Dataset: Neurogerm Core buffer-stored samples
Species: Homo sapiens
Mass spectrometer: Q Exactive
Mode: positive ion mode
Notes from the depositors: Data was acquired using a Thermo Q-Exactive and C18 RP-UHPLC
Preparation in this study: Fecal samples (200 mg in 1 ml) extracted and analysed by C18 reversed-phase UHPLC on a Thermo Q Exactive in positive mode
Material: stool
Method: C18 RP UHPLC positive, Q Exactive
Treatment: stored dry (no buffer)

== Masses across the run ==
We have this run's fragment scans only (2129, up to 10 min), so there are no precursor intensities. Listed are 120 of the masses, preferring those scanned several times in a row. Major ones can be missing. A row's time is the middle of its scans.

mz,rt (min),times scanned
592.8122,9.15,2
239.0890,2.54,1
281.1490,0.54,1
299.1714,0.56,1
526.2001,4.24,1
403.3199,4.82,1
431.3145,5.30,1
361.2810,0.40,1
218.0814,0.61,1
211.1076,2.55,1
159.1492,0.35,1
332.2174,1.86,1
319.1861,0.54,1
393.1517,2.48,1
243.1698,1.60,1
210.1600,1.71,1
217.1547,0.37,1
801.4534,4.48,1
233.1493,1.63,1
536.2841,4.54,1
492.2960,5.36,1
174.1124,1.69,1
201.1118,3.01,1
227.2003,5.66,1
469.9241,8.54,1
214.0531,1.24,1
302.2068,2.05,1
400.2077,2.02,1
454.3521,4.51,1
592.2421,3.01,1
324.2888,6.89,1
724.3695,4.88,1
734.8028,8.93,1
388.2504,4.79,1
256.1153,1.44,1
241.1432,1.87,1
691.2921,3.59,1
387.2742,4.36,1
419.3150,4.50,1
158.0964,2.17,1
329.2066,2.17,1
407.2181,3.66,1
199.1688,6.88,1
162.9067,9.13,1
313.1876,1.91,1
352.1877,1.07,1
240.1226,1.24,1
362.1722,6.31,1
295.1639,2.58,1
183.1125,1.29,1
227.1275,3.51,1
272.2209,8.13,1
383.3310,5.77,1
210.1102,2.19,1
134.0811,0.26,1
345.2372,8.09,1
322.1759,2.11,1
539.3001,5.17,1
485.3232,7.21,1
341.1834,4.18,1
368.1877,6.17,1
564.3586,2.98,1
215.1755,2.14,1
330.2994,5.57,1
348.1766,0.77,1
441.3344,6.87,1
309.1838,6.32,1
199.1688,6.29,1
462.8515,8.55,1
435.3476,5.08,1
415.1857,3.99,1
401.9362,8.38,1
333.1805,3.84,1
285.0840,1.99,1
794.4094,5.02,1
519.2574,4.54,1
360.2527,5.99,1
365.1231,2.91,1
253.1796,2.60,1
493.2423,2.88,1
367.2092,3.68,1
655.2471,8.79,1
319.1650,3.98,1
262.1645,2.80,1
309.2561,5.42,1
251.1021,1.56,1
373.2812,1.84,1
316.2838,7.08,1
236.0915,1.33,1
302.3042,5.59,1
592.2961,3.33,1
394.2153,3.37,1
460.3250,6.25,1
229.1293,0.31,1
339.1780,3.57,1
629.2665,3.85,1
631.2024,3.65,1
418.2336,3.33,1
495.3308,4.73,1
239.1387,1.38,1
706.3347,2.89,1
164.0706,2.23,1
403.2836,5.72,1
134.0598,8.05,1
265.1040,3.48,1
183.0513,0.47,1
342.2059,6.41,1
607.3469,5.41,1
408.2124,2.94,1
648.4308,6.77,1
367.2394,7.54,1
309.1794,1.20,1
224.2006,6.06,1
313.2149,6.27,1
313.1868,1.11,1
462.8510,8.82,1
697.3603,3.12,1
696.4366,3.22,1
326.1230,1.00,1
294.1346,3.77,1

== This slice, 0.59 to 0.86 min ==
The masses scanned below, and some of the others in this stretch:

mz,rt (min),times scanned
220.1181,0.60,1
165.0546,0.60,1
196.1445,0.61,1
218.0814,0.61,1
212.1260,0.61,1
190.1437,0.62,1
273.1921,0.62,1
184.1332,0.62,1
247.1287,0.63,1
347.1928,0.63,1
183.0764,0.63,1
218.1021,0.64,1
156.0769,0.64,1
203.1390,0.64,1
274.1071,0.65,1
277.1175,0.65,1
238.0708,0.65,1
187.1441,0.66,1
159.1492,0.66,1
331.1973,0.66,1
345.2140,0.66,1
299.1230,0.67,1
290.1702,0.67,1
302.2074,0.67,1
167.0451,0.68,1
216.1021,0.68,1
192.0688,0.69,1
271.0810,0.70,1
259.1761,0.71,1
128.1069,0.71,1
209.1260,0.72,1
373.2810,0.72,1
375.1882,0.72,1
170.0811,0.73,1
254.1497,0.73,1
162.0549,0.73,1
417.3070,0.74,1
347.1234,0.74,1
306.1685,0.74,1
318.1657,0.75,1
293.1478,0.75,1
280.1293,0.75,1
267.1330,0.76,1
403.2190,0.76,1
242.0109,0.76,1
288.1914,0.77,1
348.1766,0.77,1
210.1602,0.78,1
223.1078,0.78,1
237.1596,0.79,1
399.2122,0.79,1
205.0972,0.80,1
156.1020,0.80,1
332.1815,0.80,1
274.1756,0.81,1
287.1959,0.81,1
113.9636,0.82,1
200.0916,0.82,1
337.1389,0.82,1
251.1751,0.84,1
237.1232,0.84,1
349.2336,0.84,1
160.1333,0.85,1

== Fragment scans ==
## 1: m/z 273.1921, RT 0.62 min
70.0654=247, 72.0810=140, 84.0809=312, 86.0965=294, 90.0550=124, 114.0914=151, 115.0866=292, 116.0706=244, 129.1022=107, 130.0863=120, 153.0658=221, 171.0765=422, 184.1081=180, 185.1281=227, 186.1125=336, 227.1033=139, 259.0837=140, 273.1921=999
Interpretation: Likely formula C12H24N4O3 ([M+H]+, ion C12H25N4O3+). Class: Carboxylic acids and derivatives.
Possible structures for C12H24N4O3 [M+H]+ (probability):
0.48 CCCC(=O)NC(CCCNC(=NC)NC)C(=O)O
0.52 none of these
Annotated peaks:
273.1921 C12H25N4O3+ (precursor)
186.1125 C9H16NO3+ (loss of C3H9N3)
185.1281 C9H17N2O2+ (loss of C3H8N2O)
184.1081 C8H14N3O2+ (loss of C4H11NO)
171.0765 C7H11N2O3+ (loss of C5H14N2)
130.0863 C6H12NO2+ (loss of C6H13N3O)
129.1022 C6H13N2O+ (loss of C6H12N2O2)
116.0706 C5H10NO2+ (loss of C7H15N3O)
115.0866 C5H11N2O+ (loss of C7H14N2O2)
114.0914 C6H12NO+ (loss of C6H13N3O2)
90.0550 C3H8NO2+ (loss of C9H17N3O)
86.0965 C5H12N+ (loss of C7H13N3O3)
84.0809 C5H10N+ (loss of C7H15N3O3)
72.0810 C4H10N+
70.0654 C4H8N+

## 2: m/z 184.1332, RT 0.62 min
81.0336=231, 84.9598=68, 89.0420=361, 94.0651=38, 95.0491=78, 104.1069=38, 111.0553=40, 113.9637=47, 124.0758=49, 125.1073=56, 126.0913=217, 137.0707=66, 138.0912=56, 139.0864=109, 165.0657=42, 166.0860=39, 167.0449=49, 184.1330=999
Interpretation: Best ion formula, uncertain: C10H18NO2+.

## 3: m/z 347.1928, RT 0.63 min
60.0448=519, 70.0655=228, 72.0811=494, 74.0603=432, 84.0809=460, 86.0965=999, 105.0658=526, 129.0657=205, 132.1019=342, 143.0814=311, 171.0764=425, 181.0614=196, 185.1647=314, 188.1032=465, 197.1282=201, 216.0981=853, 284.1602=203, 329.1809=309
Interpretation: [M+H]+ of C14H26N4O6; a weak lead is Ser-Gln-Ile, CCC(C)C(NC(=O)C(CCC(N)=O)NC(=O)C(N)CO)C(=O)O or something close to it.
Possible structures for C14H26N4O6 [M+H]+ (probability):
0.12 Ser-Gln-Ile, CCC(C)C(NC(=O)C(CCC(N)=O)NC(=O)C(N)CO)C(=O)O
0.05 Gln-Ser-Ile, CCC(C)C(NC(=O)C(CO)NC(=O)C(N)CCC(N)=O)C(=O)O
0.04 Ser-Gln-Leu, CC(C)CC(NC(=O)C(CCC(N)=O)NC(=O)C(N)CO)C(=O)O
0.03 Gln-Ser-Leu, CC(C)CC(NC(=O)C(CO)NC(=O)C(N)CCC(N)=O)C(=O)O
0.76 none of these
Annotated peaks:
329.1809 C14H25N4O5+ (loss of H2O)
284.1602 C13H22N3O4+ (loss of CH5NO2)
216.0981 C8H14N3O4+ (loss of C6H13NO2)
197.1282 C10H17N2O2+ (loss of C4H10N2O4)
188.1032 C7H14N3O3+ (loss of C7H13NO3)
185.1647 C10H21N2O+ (loss of C4H6N2O5)
181.0614 C8H9N2O3+
171.0764 C7H11N2O3+ (loss of C7H16N2O3)
143.0814 C6H11N2O2+
132.1019 C6H14NO2+
129.0657 C5H9N2O2+
105.0658 C3H9N2O2+
86.0965 C5H12N+
84.0809 C5H10N+
74.0603 C3H8NO+
72.0811 C4H10N+
70.0655 C4H8N+
60.0448 C2H6NO+

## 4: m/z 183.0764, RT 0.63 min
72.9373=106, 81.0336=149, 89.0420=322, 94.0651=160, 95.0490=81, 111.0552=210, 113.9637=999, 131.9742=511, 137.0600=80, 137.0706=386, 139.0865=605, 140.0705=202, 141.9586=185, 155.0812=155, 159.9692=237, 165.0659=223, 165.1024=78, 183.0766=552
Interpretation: Best ion formula, uncertain: C8H11N2O3+. This spectrum alone may not be enough to confirm it.

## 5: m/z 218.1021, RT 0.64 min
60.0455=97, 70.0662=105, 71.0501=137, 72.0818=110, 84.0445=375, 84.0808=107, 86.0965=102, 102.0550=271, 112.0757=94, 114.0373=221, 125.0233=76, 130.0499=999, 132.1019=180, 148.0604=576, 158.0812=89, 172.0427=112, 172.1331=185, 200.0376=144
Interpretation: [M+H]+ of C9H15NO5; best candidate, uncertain: 2-(butanoylamino)pentanedioic acid, CCCC(=O)NC(CCC(=O)O)C(=O)O. Class: Carboxylic acids and derivatives. A better scan would help confirm this.
Possible structures for C9H15NO5 [M+H]+ (probability):
0.62 2-(butanoylamino)pentanedioic acid, CCCC(=O)NC(CCC(=O)O)C(=O)O
0.38 none of these
Annotated peaks:
158.0812 C7H12NO3+ (loss of C2H4O2)
148.0604 C5H10NO4+ (loss of C4H6O)
132.1019 C6H14NO2+ (loss of C3H2O3)
130.0499 C5H8NO3+ (loss of C4H8O2)
125.0233 C6H5O3+
112.0757 C6H10NO+ (loss of C3H6O4)
102.0550 C4H8NO2+ (loss of C5H8O3)
86.0965 C5H12N+ (loss of C4H4O5)
84.0808 C5H10N+ (loss of C4H6O5)
84.0445 C4H6NO+ (loss of C5H10O4)

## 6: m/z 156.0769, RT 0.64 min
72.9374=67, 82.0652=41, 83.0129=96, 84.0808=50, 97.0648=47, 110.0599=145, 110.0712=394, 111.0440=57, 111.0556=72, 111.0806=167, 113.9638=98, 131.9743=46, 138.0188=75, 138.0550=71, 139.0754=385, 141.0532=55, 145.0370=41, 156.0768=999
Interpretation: Likely formula C6H9N3O2 ([M+H]+, ion C6H10N3O2+).

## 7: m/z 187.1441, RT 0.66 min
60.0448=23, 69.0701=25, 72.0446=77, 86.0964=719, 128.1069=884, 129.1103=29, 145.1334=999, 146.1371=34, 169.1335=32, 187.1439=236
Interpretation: C9H18N2O2, seen as [M+H]+. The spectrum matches N-(5-acetamidopentyl)acetamide, CC(=O)NCCCCCNC(C)=O (MSI level 2).
Annotated peaks:
187.1439 C9H19N2O2+ (precursor)
169.1335 C9H17N2O+ (loss of H2O)
145.1334 C7H17N2O+ (loss of C2H2O)
128.1069 C7H14NO+ from *CCCCCNC(C)=O
86.0964 C5H12N+ (loss of C4H7NO2)
72.0446 C3H6NO+ (loss of C6H13NO)
69.0701 C5H9+ (loss of C4H10N2O2)
60.0448 C2H6NO+ (loss of C7H13NO)

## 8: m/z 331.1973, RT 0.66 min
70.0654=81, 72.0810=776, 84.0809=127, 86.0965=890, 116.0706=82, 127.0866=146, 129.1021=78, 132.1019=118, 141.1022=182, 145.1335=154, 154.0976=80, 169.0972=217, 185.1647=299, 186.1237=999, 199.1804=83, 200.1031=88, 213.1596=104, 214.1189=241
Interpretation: [M+H]+ of C14H26N4O5; a weak lead is Asn-Val-Val, CC(C)C(NC(=O)C(NC(=O)C(N)CC(N)=O)C(C)C)C(=O)O or something close to it.
Possible structures for C14H26N4O5 [M+H]+ (probability):
0.37 Asn-Val-Val, CC(C)C(NC(=O)C(NC(=O)C(N)CC(N)=O)C(C)C)C(=O)O
0.63 none of these
Annotated peaks:
214.1189 C9H16N3O3+ (loss of C5H11NO2)
213.1596 C11H21N2O2+ (loss of C3H6N2O3)
200.1031 C8H14N3O3+ (loss of C6H13NO2)
199.1804 C11H23N2O+ (loss of C3H4N2O4)
186.1237 C8H16N3O2+ (loss of C6H11NO3)
185.1647 C10H21N2O+ (loss of C4H6N2O4)
169.0972 C8H13N2O2+ (loss of C6H14N2O3)
154.0976 C7H12N3O+ (loss of C7H15NO4)
145.1335 C7H17N2O+ (loss of C7H10N2O4)
141.1022 C7H13N2O+ (loss of C7H14N2O4)
132.1019 C6H14NO2+ (loss of C8H13N3O3)
129.1021 C6H13N2O+
127.0866 C6H11N2O+
116.0706 C5H10NO2+
86.0965 C5H12N+
84.0809 C5H10N+
72.0810 C4H10N+
70.0654 C4H8N+

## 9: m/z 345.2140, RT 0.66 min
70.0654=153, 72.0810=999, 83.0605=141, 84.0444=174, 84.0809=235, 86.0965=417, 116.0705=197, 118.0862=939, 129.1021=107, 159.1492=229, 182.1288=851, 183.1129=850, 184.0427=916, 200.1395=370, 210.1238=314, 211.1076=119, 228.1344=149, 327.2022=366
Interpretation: [M+H]+ of C15H28N4O5; a weak lead is Gln-Val-Val, CC(C)C(NC(=O)C(NC(=O)C(N)CCC(N)=O)C(C)C)C(=O)O or something close to it.
Possible structures for C15H28N4O5 [M+H]+ (probability):
0.39 Gln-Val-Val, CC(C)C(NC(=O)C(NC(=O)C(N)CCC(N)=O)C(C)C)C(=O)O
0.61 none of these
Annotated peaks:
327.2022 C15H27N4O4+ (loss of H2O)
228.1344 C10H18N3O3+ (loss of C5H11NO2)
211.1076 C10H15N2O3+ (loss of C5H14N2O2)
210.1238 C10H16N3O2+ (loss of C5H13NO3)
200.1395 C9H18N3O2+ (loss of C6H11NO3)
183.1129 C9H15N2O2+ (loss of C6H14N2O3)
182.1288 C9H16N3O+ (loss of C6H13NO4)
159.1492 C8H19N2O+ (loss of C7H10N2O4)
129.1021 C6H13N2O+
118.0862 C5H12NO2+
116.0705 C5H10NO2+
86.0965 C5H12N+
84.0809 C5H10N+
84.0444 C4H6NO+
83.0605 C4H7N2+
72.0810 C4H10N+
70.0654 C4H8N+

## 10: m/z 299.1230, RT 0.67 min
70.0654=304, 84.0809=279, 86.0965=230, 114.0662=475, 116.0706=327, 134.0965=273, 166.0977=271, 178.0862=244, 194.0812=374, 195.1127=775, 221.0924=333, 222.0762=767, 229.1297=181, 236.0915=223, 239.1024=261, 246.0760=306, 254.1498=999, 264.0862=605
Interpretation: Best ion formula, uncertain: C13H19N2O6+. A better scan would help confirm this.
Possible structures for C13H15NO6 [M+NH4]+ (probability):
0.10 O=C(O)CCc1cc(O)c2n(c1=O)C(C(=O)O)CCC2
0.90 none of these
Annotated peaks:
264.0862 C13H14NO5+ (loss of H2O + NH3)
246.0760 C13H12NO4+ (loss of 2 H2O + NH3)
239.1024 C11H15N2O4+ (loss of C2H4O2)
236.0915 C12H14NO4+ (loss of CH5NO2)
222.0762 C11H12NO4+ (loss of C2H7NO2)
221.0924 C11H13N2O3+ (loss of C2H6O3)
195.1127 C10H15N2O2+ (loss of C3H4O4)
194.0812 C10H12NO3+ (loss of C3H7NO3)
178.0862 C10H12NO2+ (loss of C3H7NO4)
134.0965 C9H12N+ (loss of C4H7NO6)
116.0706 C5H10NO2+ (loss of C8H9NO4)
86.0965 C5H12N+
84.0809 C5H10N+
70.0654 C4H8N+

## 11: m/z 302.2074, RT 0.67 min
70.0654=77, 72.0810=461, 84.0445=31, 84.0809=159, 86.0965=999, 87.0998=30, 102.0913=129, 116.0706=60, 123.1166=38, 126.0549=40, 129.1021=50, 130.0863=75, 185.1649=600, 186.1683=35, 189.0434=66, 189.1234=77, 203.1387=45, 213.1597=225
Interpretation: [M+H]+ of C14H27N3O4; a weak lead is Ile-Val-Ala, CCC(C)C(N)C(=O)NC(C(=O)NC(C)C(=O)O)C(C)C or something close to it.
Possible structures for C14H27N3O4 [M+H]+ (probability):
0.24 Ile-Val-Ala, CCC(C)C(N)C(=O)NC(C(=O)NC(C)C(=O)O)C(C)C
0.04 Val-Ile-Ala, CCC(C)C(NC(=O)C(N)C(C)C)C(=O)NC(C)C(=O)O
0.03 Leu-Val-Ala, CC(C)CC(N)C(=O)NC(C(=O)NC(C)C(=O)O)C(C)C
0.69 none of these
Annotated peaks:
213.1597 C11H21N2O2+ (loss of C3H7NO2)
203.1387 C9H19N2O3+ (loss of C5H9NO)
189.1234 C8H17N2O3+ (loss of C6H11NO)
185.1649 C10H21N2O+ (loss of C4H7NO3)
130.0863 C6H12NO2+ (loss of C8H16N2O2)
129.1021 C6H13N2O+ (loss of C8H15NO3)
116.0706 C5H10NO2+ (loss of C9H18N2O2)
102.0913 C5H12NO+
86.0965 C5H12N+
84.0809 C5H10N+
72.0810 C4H10N+
70.0654 C4H8N+

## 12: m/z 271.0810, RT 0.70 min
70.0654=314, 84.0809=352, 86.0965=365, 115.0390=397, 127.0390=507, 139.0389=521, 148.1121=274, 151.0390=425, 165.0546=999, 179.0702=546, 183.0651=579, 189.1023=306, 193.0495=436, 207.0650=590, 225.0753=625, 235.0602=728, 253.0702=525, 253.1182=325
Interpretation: Losses from the precursor: H2O to 253.0702, 2 H2O to 235.0602, CH2O2 to 225.0753, CH2O2 + H2O to 207.0650. By mass alone: 139.0389 C7H7O3+, 127.0390 C6H7O3+, 115.0390 C5H7O3+, 84.0809 C5H10N+, 70.0654 C4H8N+. Commonly read as 84.0809 (lysine or pipecolate immonium), 70.0654 (proline immonium), though other structures fit.

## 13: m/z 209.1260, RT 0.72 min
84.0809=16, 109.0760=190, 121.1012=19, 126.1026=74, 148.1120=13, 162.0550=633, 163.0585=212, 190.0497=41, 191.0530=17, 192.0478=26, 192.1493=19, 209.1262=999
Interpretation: Comes out with scan 7, and the two masses fit one molecule, C9H18N2O2, as [M+H]+ there and [M+Na]+ here. So this ion is probably C9H18N2NaO2+.

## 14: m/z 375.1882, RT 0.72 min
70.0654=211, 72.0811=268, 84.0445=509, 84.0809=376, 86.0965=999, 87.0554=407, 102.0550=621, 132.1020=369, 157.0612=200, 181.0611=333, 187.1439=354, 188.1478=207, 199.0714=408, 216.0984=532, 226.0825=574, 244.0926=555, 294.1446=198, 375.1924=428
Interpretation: [M+H]+ of C15H26N4O7; a weak lead is Asn-Glu-Ile, CCC(C)C(NC(=O)C(CCC(=O)O)NC(=O)C(N)CC(N)=O)C(=O)O or something close to it.
Possible structures for C15H26N4O7 [M+H]+ (probability):
0.34 Asn-Glu-Ile, CCC(C)C(NC(=O)C(CCC(=O)O)NC(=O)C(N)CC(N)=O)C(=O)O
0.03 Asn-Glu-Leu, CC(C)CC(NC(=O)C(CCC(=O)O)NC(=O)C(N)CC(N)=O)C(=O)O
0.63 none of these
Annotated peaks:
294.1446 C14H20N3O4+
244.0926 C9H14N3O5+ (loss of C6H13NO2)
226.0825 C9H12N3O4+ (loss of C6H15NO3)
216.0984 C8H14N3O4+ (loss of C7H13NO3)
199.0714 C8H11N2O4+ (loss of C7H16N2O3)
187.1439 C9H19N2O2+ (loss of C6H8N2O5)
181.0611 C8H9N2O3+ (loss of C7H18N2O4)
157.0612 C6H9N2O3+
132.1020 C6H14NO2+
102.0550 C4H8NO2+
87.0554 C3H7N2O+
86.0965 C5H12N+
84.0809 C5H10N+
84.0445 C4H6NO+
72.0811 C4H10N+
70.0654 C4H8N+

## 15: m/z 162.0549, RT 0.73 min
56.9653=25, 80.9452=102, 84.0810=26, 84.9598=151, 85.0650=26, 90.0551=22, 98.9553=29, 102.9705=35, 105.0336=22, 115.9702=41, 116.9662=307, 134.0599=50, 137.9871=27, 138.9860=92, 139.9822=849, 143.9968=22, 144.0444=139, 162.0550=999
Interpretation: Likely magnesium adduct ion: MgC3H12N3OS+.

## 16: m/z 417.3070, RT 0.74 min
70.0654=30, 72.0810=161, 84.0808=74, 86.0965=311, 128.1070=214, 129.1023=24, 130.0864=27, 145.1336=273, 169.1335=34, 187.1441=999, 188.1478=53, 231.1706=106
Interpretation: By mass alone: 145.1336 C7H17N2O+, 128.1070 C7H14NO+, 86.0965 C5H12N+, 84.0808 C5H10N+, 72.0810 C4H10N+. Commonly read as 86.0965 (leucine or isoleucine immonium), though other structures fit. Ranked ion formulas (unconfirmed): C20H41N4O5+ 0.44.

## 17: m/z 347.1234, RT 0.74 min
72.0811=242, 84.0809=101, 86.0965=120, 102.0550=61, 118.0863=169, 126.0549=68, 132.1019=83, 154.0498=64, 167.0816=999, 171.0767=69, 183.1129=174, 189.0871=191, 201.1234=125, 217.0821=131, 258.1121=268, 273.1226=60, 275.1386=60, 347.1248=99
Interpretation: Likely formula C17H18N2O6 ([M+H]+, ion C17H19N2O6+).
Annotated peaks:
347.1248 C17H19N2O6+ (precursor)
275.1386 C15H19N2O3+ (loss of C2O3)
273.1226 C15H17N2O3+ (loss of C2H2O3)
258.1121 C15H16NO3+ (loss of C2H3NO3)
217.0821 C8H13N2O5+ (loss of C9H6O)
189.0871 C7H13N2O4+ (loss of C10H6O2)
183.1129 C9H15N2O2+ (loss of C8H4O4)
171.0767 C7H11N2O3+ (loss of C10H8O3)
167.0816 C8H11N2O2+ (loss of C9H8O4)
154.0498 C7H8NO3+ (loss of C10H11NO3)
126.0549 C6H8NO2+
118.0863 C5H12NO2+
102.0550 C4H8NO2+
86.0965 C5H12N+
84.0809 C5H10N+
72.0811 C4H10N+

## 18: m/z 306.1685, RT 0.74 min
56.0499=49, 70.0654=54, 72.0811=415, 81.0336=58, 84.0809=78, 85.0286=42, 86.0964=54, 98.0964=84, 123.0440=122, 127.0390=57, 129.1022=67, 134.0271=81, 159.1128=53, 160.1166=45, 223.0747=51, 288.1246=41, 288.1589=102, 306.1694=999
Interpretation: Best ion formula, uncertain: C17H24NO4+.
Annotated peaks:
306.1694 C17H24NO4+ (precursor)
288.1589 C17H22NO3+ (loss of H2O)
127.0390 C6H7O3+ (loss of C11H17NO)
123.0440 C7H7O2+ (loss of C10H17NO2)
98.0964 C6H12N+
86.0964 C5H12N+
85.0286 C4H5O2+
84.0809 C5H10N+
81.0336 C5H5O+
72.0811 C4H10N+
70.0654 C4H8N+
56.0499 C3H6N+

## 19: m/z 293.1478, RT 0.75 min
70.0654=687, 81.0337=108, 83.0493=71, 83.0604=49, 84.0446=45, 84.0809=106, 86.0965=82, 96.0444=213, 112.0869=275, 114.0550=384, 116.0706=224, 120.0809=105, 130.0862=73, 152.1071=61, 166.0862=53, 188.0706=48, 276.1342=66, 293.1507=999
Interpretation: By mass alone: 152.1071 C9H14NO+, 130.0862 C6H12NO2+, 120.0809 C8H10N+, 116.0706 C5H10NO2+, 114.0550 C5H8NO2+, 96.0444 C5H6NO+, 86.0965 C5H12N+, 84.0809 C5H10N+, 84.0446 C4H6NO+, 83.0604 C4H7N2+, 83.0493 C5H7O+, 81.0337 C5H5O+, 70.0654 C4H8N+. Commonly read as 120.0809 (phenylalanine immonium), 84.0809 (lysine or pipecolate immonium), 70.0654 (proline immonium), though other structures fit.

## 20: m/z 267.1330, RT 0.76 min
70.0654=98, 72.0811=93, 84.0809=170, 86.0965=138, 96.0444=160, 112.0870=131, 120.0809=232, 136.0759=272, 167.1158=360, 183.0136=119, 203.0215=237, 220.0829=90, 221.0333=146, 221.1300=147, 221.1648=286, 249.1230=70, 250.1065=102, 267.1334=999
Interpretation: Best ion formula, uncertain: C13H19N2O4+. A better scan would help confirm this.
Annotated peaks:
267.1334 C13H19N2O4+ (precursor)
250.1065 C13H16NO4+ (loss of NH3)
249.1230 C13H17N2O3+ (loss of H2O)
136.0759 C8H10NO+ (loss of C5H9NO3)
120.0809 C8H10N+ (loss of C5H9NO4)
96.0444 C5H6NO+ (loss of C8H13NO3)
86.0965 C5H12N+ (loss of C8H7NO4)
84.0809 C5H10N+ (loss of C8H9NO4)
72.0811 C4H10N+ (loss of C9H9NO4)
70.0654 C4H8N+ (loss of C9H11NO4)

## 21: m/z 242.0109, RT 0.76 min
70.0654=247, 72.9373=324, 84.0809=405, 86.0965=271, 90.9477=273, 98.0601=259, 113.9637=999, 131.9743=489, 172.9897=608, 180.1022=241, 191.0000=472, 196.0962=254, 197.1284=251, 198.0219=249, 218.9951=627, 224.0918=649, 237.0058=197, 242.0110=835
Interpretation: Likely iron adduct ion: FeC8H12NO4+.

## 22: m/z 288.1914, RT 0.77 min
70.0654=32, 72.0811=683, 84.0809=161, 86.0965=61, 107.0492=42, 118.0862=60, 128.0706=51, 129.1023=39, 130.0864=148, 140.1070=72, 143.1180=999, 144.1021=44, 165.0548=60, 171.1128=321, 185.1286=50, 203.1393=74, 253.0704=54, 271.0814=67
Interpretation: [M+H]+ of C13H25N3O4; a weak lead is Ala-Val-Val, CC(N)C(=O)NC(C(=O)NC(C(=O)O)C(C)C)C(C)C or something close to it.
Annotated peaks:
203.1393 C9H19N2O3+ (loss of C4H7NO)
185.1286 C9H17N2O2+ (loss of C4H9NO2)
171.1128 C8H15N2O2+ (loss of C5H11NO2)
144.1021 C7H14NO2+ (loss of C6H12N2O2)
143.1180 C7H15N2O+ (loss of C6H11NO3)
140.1070 C8H14NO+ (loss of C5H12N2O3)
130.0864 C6H12NO2+ (loss of C7H14N2O2)
128.0706 C6H10NO2+ (loss of C7H16N2O2)
118.0862 C5H12NO2+ (loss of C8H14N2O2)
107.0492 C7H7O+
86.0965 C5H12N+
84.0809 C5H10N+
72.0811 C4H10N+

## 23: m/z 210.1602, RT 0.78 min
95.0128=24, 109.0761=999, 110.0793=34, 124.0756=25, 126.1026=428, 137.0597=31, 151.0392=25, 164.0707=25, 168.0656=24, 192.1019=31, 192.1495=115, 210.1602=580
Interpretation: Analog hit: a known compound | CCCCC(=O)NCCc1c[nH]cn1 | [M+H]+ | delta +14.0157 | +CH2. 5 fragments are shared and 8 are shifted. Ion C11H20N3O+, neutral C11H19N3O. Likely change: one more CH2 (methylated form or homolog). The scaffold is a hypothesis.
Annotated peaks:
210.1602 C11H20N3O+ (precursor)
192.1495 C11H18N3+ (loss of H2O)
126.1026 C6H12N3+ (loss of C5H8O)
124.0756 C7H10NO+ (loss of C4H10N2)
109.0761 C6H9N2+ (loss of C5H11NO)

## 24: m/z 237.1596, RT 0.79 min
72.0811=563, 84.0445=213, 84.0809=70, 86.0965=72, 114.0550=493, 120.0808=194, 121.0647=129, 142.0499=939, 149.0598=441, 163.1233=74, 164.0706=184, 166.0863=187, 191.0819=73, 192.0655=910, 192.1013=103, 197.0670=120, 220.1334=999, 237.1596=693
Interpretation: Likely formula C13H20N2O2 ([M+H]+, ion C13H21N2O2+).
Possible structures for C13H20N2O2 [M+H]+ (probability):
0.16 N-(4-aminobutyl)-3-(2-hydroxyphenyl)propanamide, NCCCCNC(=O)CCc1ccccc1O
0.12 N-(4-aminobutyl)-3-(4-hydroxyphenyl)propanimidic acid, NCCCCNC(=O)CCc1ccc(O)cc1
0.72 none of these
Annotated peaks:
237.1596 C13H21N2O2+ (precursor)
220.1334 C13H18NO2+ (loss of NH3)
192.1013 C11H14NO2+ (loss of C2H7N)
166.0863 C9H12NO2+ (loss of C4H9N)
164.0706 C9H10NO2+ (loss of C4H11N)
163.1233 C10H15N2+ (loss of C3H6O2)
149.0598 C9H9O2+ (loss of C4H12N2)
121.0647 C8H9O+ (loss of C5H12N2O)
120.0808 C8H10N+ (loss of C5H11NO2)
114.0550 C5H8NO2+ (loss of C8H13N)
86.0965 C5H12N+ (loss of C8H9NO2)
84.0809 C5H10N+ (loss of C8H11NO2)
84.0445 C4H6NO+ (loss of C9H15NO)
72.0811 C4H10N+ (loss of C9H11NO2)

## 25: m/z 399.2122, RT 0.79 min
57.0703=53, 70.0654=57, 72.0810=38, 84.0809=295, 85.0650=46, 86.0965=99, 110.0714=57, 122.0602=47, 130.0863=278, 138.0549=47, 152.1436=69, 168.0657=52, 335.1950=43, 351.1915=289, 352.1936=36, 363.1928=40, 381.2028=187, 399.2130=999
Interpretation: Losses from the precursor: H2O to 381.2028, 2 H2O to 363.1928. Ranked ion formulas (unconfirmed): C19H31N2O7+ 0.86. If right, neutral C19H30N2O7, [M+H]+. Assuming C19H31N2O7+: fragments: 381.2028 C19H29N2O6+, 363.1928 C19H27N2O5+, 351.1915 C18H27N2O5+, 335.1950 C18H27N2O4+, 168.0657 C8H10NO3+, 152.1436 C10H18N+, 138.0549 C7H8NO2+, 130.0863 C6H12NO2+, 122.0602 C7H8NO+, 86.0965 C5H12N+, 85.0650 C5H9O+, 84.0809 C5H10N+, 72.0810 C4H10N+, 70.0654 C4H8N+, 57.0703 C4H9+.

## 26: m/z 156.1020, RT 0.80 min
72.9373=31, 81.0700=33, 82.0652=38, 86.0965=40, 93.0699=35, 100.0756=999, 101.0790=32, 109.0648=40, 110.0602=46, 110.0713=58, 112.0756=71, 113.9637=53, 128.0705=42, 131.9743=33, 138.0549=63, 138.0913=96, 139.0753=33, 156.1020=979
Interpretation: The ion is C8H14NO2+.
Annotated peaks:
156.1020 C8H14NO2+ (precursor)
138.0913 C8H12NO+ (loss of H2O)
128.0705 C6H10NO2+ (loss of C2H4)
112.0756 C6H10NO+ (loss of C2H4O)
110.0602 C6H8NO+ (loss of C2H6O)
109.0648 C7H9O+ (loss of CH5NO)
100.0756 C5H10NO+ (loss of C3H4O)

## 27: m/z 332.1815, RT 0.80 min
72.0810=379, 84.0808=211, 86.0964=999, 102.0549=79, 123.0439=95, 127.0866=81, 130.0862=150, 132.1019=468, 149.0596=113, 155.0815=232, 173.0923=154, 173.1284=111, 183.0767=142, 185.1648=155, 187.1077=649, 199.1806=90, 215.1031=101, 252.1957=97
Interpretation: Likely formula C14H25N3O6 ([M+H]+, ion C14H26N3O6+).
Possible structures for C14H25N3O6 [M+H]+ (probability):
0.14 Asp-Val-Val, CC(C)C(NC(=O)C(NC(=O)C(N)CC(=O)O)C(C)C)C(=O)O
0.86 none of these
Annotated peaks:
215.1031 C9H15N2O4+ (loss of C5H11NO2)
199.1806 C11H23N2O+ (loss of C3H3NO5)
187.1077 C8H15N2O3+ (loss of C6H11NO3)
185.1648 C10H21N2O+ (loss of C4H5NO5)
183.0767 C8H11N2O3+ (loss of C6H15NO3)
173.1284 C8H17N2O2+ (loss of C6H9NO4)
173.0923 C7H13N2O3+ (loss of C7H13NO3)
155.0815 C7H11N2O2+ (loss of C7H15NO4)
149.0596 C9H9O2+
132.1019 C6H14NO2+
130.0862 C6H12NO2+
127.0866 C6H11N2O+
123.0439 C7H7O2+
102.0549 C4H8NO2+
86.0964 C5H12N+
84.0808 C5H10N+
72.0810 C4H10N+

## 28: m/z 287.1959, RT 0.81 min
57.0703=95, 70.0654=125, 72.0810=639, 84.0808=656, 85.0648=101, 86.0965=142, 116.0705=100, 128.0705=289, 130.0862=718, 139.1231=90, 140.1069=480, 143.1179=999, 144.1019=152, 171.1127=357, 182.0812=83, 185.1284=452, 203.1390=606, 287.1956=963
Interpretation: Likely formula C14H26N2O4 ([M+H]+, ion C14H27N2O4+).
Annotated peaks:
287.1956 C14H27N2O4+ (precursor)
203.1390 C9H19N2O3+ (loss of C5H8O)
185.1284 C9H17N2O2+ (loss of C5H10O2)
171.1127 C8H15N2O2+ (loss of C6H12O2)
144.1019 C7H14NO2+ (loss of C7H13NO2)
143.1179 C7H15N2O+ (loss of C7H12O3)
140.1069 C8H14NO+ (loss of C6H13NO3)
139.1231 C8H15N2+ (loss of C6H12O4)
130.0862 C6H12NO2+ (loss of C8H15NO2)
128.0705 C6H10NO2+ (loss of C8H17NO2)
116.0705 C5H10NO2+ (loss of C9H17NO2)
86.0965 C5H12N+
85.0648 C5H9O+
84.0808 C5H10N+
72.0810 C4H10N+
70.0654 C4H8N+
57.0703 C4H9+

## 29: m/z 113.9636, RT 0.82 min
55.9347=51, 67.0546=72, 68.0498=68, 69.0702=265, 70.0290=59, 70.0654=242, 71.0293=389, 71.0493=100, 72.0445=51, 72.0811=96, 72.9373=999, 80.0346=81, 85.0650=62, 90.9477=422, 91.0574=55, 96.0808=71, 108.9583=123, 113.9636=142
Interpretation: Likely iron adduct ion: FeC2H4NO+.

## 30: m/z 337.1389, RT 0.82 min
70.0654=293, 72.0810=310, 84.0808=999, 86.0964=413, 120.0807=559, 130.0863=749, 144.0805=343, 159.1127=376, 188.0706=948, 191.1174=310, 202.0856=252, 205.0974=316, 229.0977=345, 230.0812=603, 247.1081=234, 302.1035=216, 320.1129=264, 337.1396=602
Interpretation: Likely formula C16H20N2O6 ([M+H]+, ion C16H21N2O6+).
Possible structures for C16H20N2O6 [M+H]+ (probability):
0.13 NC(Cc1cn(C2OC(CO)C(O)C2O)c2ccccc12)C(=O)O (in silico)
0.06 NC(Cc1cn(C2OCC(O)C(O)C2O)c2ccccc12)C(=O)O
0.05 NC(Cc1c(C2OCC(O)C(O)C2O)[nH]c2ccccc12)C(=O)O
0.76 none of these
Annotated peaks:
337.1396 C16H21N2O6+ (precursor)
320.1129 C16H18NO6+ (loss of NH3)
302.1035 C16H16NO5+ (loss of H2O + NH3)
247.1081 C13H15N2O3+ (loss of C3H6O3)
230.0812 C13H12NO3+ (loss of C3H9NO3)
229.0977 C13H13N2O2+ (loss of C3H8O4)
205.0974 C11H13N2O2+ (loss of C5H8O4)
202.0856 C12H12NO2+ (loss of C4H9NO4)
191.1174 C11H15N2O+ (loss of C5H6O5)
188.0706 C11H10NO2+ (loss of C5H11NO4)
159.1127 C7H15N2O2+ (loss of C9H6O4)
144.0805 C10H10N+ (loss of C6H11NO6)
130.0863 C6H12NO2+
120.0807 C8H10N+
86.0964 C5H12N+
84.0808 C5H10N+
72.0810 C4H10N+
70.0654 C4H8N+

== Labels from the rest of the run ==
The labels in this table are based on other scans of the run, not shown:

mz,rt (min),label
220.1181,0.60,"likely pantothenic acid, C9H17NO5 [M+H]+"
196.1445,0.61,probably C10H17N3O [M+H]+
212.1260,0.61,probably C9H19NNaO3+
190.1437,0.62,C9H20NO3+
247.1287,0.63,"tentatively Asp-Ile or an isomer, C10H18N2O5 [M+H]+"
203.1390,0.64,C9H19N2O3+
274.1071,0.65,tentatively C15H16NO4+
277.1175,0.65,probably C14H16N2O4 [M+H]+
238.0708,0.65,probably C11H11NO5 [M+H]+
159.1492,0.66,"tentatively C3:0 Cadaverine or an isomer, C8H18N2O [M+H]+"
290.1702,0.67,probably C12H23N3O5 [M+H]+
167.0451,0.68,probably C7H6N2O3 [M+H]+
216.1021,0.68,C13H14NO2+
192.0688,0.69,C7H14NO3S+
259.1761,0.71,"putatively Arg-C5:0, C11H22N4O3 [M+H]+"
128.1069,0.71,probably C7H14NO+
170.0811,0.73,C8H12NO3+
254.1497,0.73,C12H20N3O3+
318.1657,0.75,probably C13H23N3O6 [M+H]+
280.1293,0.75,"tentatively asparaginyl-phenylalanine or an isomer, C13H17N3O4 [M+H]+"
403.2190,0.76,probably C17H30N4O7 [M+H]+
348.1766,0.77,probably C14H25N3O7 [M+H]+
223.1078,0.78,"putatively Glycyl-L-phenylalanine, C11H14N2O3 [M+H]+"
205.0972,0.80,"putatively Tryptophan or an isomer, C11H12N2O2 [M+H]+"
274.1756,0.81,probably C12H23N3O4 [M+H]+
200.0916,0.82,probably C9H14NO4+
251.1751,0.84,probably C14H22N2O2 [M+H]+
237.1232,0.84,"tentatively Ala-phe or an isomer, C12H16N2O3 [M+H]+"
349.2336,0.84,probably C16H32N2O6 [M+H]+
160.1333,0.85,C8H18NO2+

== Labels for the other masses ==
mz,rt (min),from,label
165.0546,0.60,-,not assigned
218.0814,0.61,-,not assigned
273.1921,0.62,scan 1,probably C12H24N4O3 [M+H]+
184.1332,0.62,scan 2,tentatively C10H18NO2+
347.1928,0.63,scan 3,"tentatively Ser-Gln-Ile or an isomer, C14H26N4O6 [M+H]+"
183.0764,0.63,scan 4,tentatively C8H11N2O3+
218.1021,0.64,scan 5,"tentatively 2-(butanoylamino)pentanedioic acid, C9H15NO5 [M+H]+"
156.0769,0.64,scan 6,probably C6H9N3O2 [M+H]+
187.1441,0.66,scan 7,"putatively N-(5-acetamidopentyl)acetamide, C9H18N2O2 [M+H]+"
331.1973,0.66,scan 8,"tentatively Asn-Val-Val or an isomer, C14H26N4O5 [M+H]+"
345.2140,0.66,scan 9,"tentatively Gln-Val-Val or an isomer, C15H28N4O5 [M+H]+"
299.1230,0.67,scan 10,tentatively C13H19N2O6+
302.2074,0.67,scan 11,"tentatively Ile-Val-Ala or an isomer, C14H27N3O4 [M+H]+"
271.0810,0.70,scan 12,not assigned
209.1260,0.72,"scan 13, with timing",probably [M+Na]+ of the molecule that gives 187.1441 (putatively N-(5-acetamidopentyl)acetamide)
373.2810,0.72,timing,probably [2M+H]+ of the molecule that gives 187.1441 (putatively N-(5-acetamidopentyl)acetamide)
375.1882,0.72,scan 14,"tentatively Asn-Glu-Ile or an isomer, C15H26N4O7 [M+H]+"
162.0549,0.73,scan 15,probably a magnesium adduct ion
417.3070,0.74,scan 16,not assigned
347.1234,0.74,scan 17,probably C17H18N2O6 [M+H]+
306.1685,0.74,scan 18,tentatively C17H24NO4+
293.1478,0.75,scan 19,not assigned
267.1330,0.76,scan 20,tentatively C13H19N2O4+
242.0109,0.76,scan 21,probably an iron adduct ion
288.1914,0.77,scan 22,"tentatively Ala-Val-Val or an isomer, C13H25N3O4 [M+H]+"
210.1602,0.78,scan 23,probably C11H19N3O [M+H]+
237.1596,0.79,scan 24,probably C13H20N2O2 [M+H]+
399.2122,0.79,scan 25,not assigned
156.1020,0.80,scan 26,C8H14NO2+
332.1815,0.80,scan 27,probably C14H25N3O6 [M+H]+
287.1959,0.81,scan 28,probably C14H26N2O4 [M+H]+
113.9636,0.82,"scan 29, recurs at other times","probably an iron adduct ion (perhaps background, or a peak's tail)"
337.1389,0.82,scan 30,probably C16H20N2O6 [M+H]+

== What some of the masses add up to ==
- At 0.66 min, 3 masses probably come from one molecule, putatively N-(5-acetamidopentyl)acetamide (C9H18N2O2): 187.1441 [M+H]+, 209.1260 [M+Na]+ and 373.2810 [2M+H]+.